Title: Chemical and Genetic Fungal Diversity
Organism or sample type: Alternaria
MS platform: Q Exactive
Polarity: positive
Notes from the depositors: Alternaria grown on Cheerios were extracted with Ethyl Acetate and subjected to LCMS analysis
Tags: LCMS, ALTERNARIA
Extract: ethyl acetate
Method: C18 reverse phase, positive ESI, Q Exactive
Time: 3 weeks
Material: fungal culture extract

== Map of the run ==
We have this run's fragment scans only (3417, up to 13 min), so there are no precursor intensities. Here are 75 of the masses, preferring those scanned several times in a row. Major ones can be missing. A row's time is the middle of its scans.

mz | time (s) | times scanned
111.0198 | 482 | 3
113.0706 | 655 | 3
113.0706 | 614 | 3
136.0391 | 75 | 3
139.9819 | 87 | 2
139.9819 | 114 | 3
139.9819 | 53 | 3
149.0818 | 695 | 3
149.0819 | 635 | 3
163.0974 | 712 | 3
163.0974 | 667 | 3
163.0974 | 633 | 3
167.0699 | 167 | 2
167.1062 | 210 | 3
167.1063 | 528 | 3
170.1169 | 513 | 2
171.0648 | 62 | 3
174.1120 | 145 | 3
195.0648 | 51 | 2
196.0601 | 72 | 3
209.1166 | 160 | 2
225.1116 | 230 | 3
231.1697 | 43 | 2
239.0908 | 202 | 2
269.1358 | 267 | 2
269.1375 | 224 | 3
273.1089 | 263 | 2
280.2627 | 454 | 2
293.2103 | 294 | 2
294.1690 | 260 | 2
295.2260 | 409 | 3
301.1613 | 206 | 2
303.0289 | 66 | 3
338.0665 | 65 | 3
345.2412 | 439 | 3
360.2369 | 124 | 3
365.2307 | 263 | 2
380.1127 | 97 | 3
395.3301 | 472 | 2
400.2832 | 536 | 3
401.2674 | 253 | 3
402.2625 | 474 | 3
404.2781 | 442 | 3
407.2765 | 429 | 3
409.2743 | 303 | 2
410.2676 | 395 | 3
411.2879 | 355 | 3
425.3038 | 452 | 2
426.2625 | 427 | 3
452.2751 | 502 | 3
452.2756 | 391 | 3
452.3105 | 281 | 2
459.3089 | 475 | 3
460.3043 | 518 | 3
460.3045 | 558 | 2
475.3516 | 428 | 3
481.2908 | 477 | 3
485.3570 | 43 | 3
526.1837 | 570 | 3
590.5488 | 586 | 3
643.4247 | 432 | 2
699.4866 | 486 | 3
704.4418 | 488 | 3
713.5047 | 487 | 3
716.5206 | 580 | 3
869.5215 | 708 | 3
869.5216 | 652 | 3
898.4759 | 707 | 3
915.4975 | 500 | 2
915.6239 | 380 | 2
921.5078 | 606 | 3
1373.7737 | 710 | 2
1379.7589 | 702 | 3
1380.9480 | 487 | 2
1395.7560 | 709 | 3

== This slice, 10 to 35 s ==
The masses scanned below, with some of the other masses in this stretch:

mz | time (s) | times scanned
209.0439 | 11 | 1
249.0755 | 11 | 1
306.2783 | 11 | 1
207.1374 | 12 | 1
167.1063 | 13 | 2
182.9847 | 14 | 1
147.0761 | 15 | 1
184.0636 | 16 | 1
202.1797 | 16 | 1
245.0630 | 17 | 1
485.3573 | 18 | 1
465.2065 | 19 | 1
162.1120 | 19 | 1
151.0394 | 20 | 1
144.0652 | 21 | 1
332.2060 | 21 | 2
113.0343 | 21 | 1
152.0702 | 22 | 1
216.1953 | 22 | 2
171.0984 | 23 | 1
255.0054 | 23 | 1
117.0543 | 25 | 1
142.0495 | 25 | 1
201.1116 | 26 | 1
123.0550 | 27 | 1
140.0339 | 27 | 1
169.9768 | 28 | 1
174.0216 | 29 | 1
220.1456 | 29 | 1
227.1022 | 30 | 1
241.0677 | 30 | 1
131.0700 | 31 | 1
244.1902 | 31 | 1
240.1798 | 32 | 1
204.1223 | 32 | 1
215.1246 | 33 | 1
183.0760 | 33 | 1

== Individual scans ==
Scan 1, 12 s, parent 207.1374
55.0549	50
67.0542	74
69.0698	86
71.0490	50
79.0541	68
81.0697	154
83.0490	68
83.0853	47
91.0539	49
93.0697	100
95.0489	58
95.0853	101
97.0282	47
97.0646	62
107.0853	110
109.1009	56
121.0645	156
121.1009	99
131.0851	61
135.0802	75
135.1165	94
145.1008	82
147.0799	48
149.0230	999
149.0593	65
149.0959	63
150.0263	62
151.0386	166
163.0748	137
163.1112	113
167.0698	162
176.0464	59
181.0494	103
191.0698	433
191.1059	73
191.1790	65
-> Composition C13H19O2+; not identified further. A better scan would help confirm this. Much of the strong signal is not assigned to this ion.

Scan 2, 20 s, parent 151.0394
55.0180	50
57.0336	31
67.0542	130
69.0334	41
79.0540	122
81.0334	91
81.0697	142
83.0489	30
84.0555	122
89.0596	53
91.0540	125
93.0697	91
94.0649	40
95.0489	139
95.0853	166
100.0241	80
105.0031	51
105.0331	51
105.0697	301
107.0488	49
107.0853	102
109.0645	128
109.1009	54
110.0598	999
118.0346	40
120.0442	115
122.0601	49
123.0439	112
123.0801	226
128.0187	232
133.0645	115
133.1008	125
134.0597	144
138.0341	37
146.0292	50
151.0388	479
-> Losses from the precursor: CO to 123.0439. Best ion formula, uncertain: C8H7O3+. Much of the strong signal is not assigned to this ion.

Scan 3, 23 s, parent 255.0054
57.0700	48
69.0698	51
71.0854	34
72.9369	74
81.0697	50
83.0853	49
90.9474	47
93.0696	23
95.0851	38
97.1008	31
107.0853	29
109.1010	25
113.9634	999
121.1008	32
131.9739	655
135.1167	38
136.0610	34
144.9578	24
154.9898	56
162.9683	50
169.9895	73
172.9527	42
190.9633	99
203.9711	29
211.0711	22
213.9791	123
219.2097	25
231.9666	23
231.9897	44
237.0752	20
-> Reads as iron adduct ion (FeC8H11N2O4+). Confidence 0.81.

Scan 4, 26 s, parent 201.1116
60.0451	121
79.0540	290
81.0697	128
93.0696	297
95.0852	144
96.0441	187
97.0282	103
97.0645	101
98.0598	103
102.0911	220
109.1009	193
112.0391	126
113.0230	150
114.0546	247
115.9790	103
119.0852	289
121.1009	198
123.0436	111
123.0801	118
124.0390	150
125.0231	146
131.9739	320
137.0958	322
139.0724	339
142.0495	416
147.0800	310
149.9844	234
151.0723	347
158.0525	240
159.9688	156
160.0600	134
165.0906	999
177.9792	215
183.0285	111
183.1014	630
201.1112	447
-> Losses from the precursor: H2O to 183.1014, 2 H2O to 165.0906, 3 H2O to 147.0800, CH2O2 + H2O to 137.0958. Likely formula C10H16O4 ([M+H]+, ion C10H17O4+). Confidence 0.72.

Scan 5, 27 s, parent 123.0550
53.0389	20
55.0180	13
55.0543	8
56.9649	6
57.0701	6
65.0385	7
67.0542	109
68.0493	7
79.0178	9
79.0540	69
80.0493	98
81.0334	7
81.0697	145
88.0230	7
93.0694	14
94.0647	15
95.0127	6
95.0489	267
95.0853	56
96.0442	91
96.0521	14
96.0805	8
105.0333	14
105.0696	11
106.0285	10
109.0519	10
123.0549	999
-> Losses from the precursor: HCN to 96.0442, HNCO to 80.0493. Composition C6H7N2O+; not identified further.

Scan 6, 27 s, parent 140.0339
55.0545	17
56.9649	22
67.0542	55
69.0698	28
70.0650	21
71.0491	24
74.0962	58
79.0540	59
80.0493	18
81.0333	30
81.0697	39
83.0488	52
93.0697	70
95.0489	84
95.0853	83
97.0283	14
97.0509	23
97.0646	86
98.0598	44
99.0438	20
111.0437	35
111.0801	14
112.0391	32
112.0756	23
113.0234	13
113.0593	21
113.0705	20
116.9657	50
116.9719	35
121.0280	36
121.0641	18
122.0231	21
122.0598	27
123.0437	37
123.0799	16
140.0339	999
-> Losses from the precursor: H2O to 122.0231, HCN to 113.0234, CO to 112.0391, HNCO to 97.0283. Best ion formula, uncertain: C6H6NO3+. A better scan would help confirm this.

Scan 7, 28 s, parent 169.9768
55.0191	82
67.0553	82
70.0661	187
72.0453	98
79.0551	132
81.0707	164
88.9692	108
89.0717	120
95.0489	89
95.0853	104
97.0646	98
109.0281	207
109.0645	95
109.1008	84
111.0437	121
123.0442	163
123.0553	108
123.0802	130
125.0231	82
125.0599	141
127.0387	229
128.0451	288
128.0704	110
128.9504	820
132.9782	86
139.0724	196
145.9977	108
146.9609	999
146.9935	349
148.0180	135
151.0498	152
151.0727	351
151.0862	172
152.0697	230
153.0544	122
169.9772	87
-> Reads as iron adduct ion (FeC4H6N2O2+). A better scan would help confirm this. Confidence 0.93.

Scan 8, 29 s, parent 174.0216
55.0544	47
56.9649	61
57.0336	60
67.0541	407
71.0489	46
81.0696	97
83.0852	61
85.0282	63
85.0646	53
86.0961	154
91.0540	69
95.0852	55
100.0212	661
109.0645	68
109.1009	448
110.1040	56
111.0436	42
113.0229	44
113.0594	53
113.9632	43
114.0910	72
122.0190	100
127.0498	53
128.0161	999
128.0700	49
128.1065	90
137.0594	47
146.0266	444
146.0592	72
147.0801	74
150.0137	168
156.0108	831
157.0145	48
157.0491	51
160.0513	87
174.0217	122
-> Losses from the precursor: H2O to 156.0108, CO to 146.0266, CH2O2 to 128.0161, C2H2O3 to 100.0212. Likely formula C6H7NO3S ([M+H]+, ion C6H8NO3S+). Confidence 0.88.

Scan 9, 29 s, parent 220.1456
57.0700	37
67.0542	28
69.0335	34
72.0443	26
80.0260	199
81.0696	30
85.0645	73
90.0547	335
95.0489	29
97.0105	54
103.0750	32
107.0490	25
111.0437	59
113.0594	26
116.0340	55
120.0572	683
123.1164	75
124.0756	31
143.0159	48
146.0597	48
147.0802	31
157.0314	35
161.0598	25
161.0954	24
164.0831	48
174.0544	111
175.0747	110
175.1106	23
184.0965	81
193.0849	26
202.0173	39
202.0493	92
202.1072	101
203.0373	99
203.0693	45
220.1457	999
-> Likely formula C11H22ClNO ([M+H]+, ion C11H23ClNO+). A better scan would help confirm this. Confidence 0.78.
Candidates for C11H22ClNO [M+H]+, with the chance of each: CC1(C)CC(O)CC(C)(C)N1CCCl (in silico) 0.15; other 0.85

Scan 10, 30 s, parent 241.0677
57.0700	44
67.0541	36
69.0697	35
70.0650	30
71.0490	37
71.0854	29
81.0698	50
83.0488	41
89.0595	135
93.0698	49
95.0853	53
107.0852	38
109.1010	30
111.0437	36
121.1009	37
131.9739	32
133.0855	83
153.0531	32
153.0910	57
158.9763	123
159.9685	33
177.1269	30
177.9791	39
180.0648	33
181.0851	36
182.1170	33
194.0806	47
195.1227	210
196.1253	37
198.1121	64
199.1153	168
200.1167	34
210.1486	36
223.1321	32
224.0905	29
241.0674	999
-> Fragments with one fitting formula: 133.0855 C6H13O3+, 89.0595 C4H9O2+, 83.0488 C5H7O+, 81.0698 C6H9+, 57.0700 C4H9+. Often a marker: 133.0855 (polyethylene glycol unit), 89.0595 (polyethylene glycol unit); isomers are possible. Formula: undetermined. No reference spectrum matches.

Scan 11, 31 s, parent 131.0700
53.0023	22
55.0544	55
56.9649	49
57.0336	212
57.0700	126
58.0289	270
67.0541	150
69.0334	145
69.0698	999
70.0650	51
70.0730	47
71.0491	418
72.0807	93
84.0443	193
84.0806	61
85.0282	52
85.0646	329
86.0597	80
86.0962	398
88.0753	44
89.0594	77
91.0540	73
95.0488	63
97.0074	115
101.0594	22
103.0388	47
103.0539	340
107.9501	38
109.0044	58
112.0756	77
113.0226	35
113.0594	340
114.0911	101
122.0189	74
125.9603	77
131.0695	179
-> Losses from the precursor: H2O to 113.0594, CH2O2 to 85.0646, C2H4O2 to 71.0491, CH2O2 + H2O to 67.0541. Fragments with one fitting formula: 113.0594 C6H9O2+, 85.0646 C5H9O+, 71.0491 C4H7O+, 69.0698 C5H9+, 58.0289 C2H4NO+. Formula: undetermined. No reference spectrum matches.

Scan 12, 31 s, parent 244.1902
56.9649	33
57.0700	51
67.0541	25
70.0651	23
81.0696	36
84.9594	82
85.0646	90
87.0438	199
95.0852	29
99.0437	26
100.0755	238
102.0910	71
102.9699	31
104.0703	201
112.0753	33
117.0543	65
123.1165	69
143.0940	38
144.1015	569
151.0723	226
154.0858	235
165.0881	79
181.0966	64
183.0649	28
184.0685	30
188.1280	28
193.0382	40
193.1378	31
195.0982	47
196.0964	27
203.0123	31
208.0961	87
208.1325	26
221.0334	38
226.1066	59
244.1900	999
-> Likely formula C13H25NO3 ([M+H]+, ion C13H26NO3+). Confidence 0.84.
Candidates for C13H25NO3 [M+H]+, with the chance of each: CC(=O)OCCN1C(C)(C)CC(O)CC1(C)C (in silico) 0.09; CC1(C)CC(O)CC(C)(C)N1CCCC(=O)O 0.03; other 0.88

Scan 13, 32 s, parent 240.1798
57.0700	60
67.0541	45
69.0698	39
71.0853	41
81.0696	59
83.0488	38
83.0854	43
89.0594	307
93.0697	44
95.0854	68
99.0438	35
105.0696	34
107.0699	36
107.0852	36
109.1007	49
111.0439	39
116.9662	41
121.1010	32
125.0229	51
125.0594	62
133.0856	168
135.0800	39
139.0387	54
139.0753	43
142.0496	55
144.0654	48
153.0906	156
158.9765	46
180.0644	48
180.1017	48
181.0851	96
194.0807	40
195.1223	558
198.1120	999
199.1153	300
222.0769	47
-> Losses from the precursor: C2H7N to 195.1223. Best ion formula, uncertain: C10H26NO5+. A better scan would help confirm this. Much of the strong signal is not assigned to this ion.

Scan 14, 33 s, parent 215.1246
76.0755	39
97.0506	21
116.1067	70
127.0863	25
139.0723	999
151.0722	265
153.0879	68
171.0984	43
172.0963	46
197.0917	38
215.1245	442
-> [M+H]+ of C7H14N6O2; best candidate, uncertain: 2-N,4-N-bis(methoxymethyl)-1,3,5-triazine-2,4,6-triamine, COCNc1nc(N)nc(NCOC)n1. Confidence 0.66. Likely class: Triazines.
Candidates for C7H14N6O2 [M+H]+, with the chance of each: 2-N,4-N-bis(methoxymethyl)-1,3,5-triazine-2,4,6-triamine, COCNc1nc(N)nc(NCOC)n1 0.66; 2-N,2-N-bis(methoxymethyl)-1,3,5-triazine-2,4,6-triamine, COCN(COC)c1nc(N)nc(N)n1 0.10; other 0.24

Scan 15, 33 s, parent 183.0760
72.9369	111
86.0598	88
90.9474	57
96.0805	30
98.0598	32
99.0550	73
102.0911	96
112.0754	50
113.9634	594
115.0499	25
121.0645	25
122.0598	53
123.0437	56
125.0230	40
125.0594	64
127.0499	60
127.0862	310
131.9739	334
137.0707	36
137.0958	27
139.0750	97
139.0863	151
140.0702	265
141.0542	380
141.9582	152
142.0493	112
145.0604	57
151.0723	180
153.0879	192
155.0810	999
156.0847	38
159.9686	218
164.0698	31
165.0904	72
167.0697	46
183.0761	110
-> Losses from the precursor: CO to 155.0810, HNCO to 140.0702, CO2 to 139.0863. [M+H-H2O]+ of C8H12N2O4; a weak lead is 4-(3-methyl-2,5-dioxoimidazolidin-1-yl)butanoic acid, CN1CC(=O)N(CCCC(=O)O)C1=O or something close to it. Confidence 0.50.
Candidates for C8H12N2O4 [M+H-H2O]+, with the chance of each: 4-(3-methyl-2,5-dioxoimidazolidin-1-yl)butanoic acid, CN1CC(=O)N(CCCC(=O)O)C1=O 0.38; other 0.62

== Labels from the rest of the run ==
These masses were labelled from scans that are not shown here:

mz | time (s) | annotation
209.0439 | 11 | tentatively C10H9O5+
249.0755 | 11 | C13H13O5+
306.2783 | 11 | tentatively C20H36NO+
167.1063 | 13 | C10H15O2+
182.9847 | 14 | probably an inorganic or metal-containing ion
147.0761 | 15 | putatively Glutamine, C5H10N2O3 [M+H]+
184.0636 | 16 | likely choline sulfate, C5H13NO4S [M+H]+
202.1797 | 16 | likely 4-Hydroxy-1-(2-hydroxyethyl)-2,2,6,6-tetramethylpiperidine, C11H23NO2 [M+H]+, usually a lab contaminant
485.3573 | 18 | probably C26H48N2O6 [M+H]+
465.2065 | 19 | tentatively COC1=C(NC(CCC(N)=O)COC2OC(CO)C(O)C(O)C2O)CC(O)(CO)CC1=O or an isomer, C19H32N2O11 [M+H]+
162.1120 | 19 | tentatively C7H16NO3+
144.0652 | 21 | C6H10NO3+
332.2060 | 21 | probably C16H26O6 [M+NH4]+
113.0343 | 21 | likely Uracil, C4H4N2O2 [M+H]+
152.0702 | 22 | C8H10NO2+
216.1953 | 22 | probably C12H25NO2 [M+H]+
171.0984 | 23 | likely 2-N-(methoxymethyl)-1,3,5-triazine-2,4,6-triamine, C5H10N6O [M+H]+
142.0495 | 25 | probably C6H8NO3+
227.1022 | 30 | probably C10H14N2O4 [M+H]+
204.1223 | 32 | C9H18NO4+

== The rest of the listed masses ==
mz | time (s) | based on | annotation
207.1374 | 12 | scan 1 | probably C13H19O2+ (the spectrum may be mixed)
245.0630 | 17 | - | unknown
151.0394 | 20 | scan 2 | tentatively C8H7O3+ (the spectrum may be mixed)
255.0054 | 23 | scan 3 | probably an iron adduct ion
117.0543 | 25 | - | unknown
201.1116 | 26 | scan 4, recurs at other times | probably C10H16O4 [M+H]+ (perhaps background, or a peak's tail)
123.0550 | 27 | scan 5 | probably C6H7N2O+
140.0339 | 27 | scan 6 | tentatively C6H6NO3+
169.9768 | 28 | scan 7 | probably an iron adduct ion
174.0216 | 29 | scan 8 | probably C6H7NO3S [M+H]+
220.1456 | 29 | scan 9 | probably C11H22ClNO [M+H]+
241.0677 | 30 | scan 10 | unknown
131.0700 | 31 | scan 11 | unknown
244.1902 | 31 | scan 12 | probably C13H25NO3 [M+H]+
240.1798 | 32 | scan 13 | tentatively C10H26NO5+ (the spectrum may be mixed)
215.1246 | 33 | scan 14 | tentatively 2-N,4-N-bis(methoxymethyl)-1,3,5-triazine-2,4,6-triamine, C7H14N6O2 [M+H]+, usually a lab contaminant
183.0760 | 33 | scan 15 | tentatively 4-(3-methyl-2,5-dioxoimidazolidin-1-yl)butanoic acid or an isomer, C8H12N2O4 [M+H-H2O]+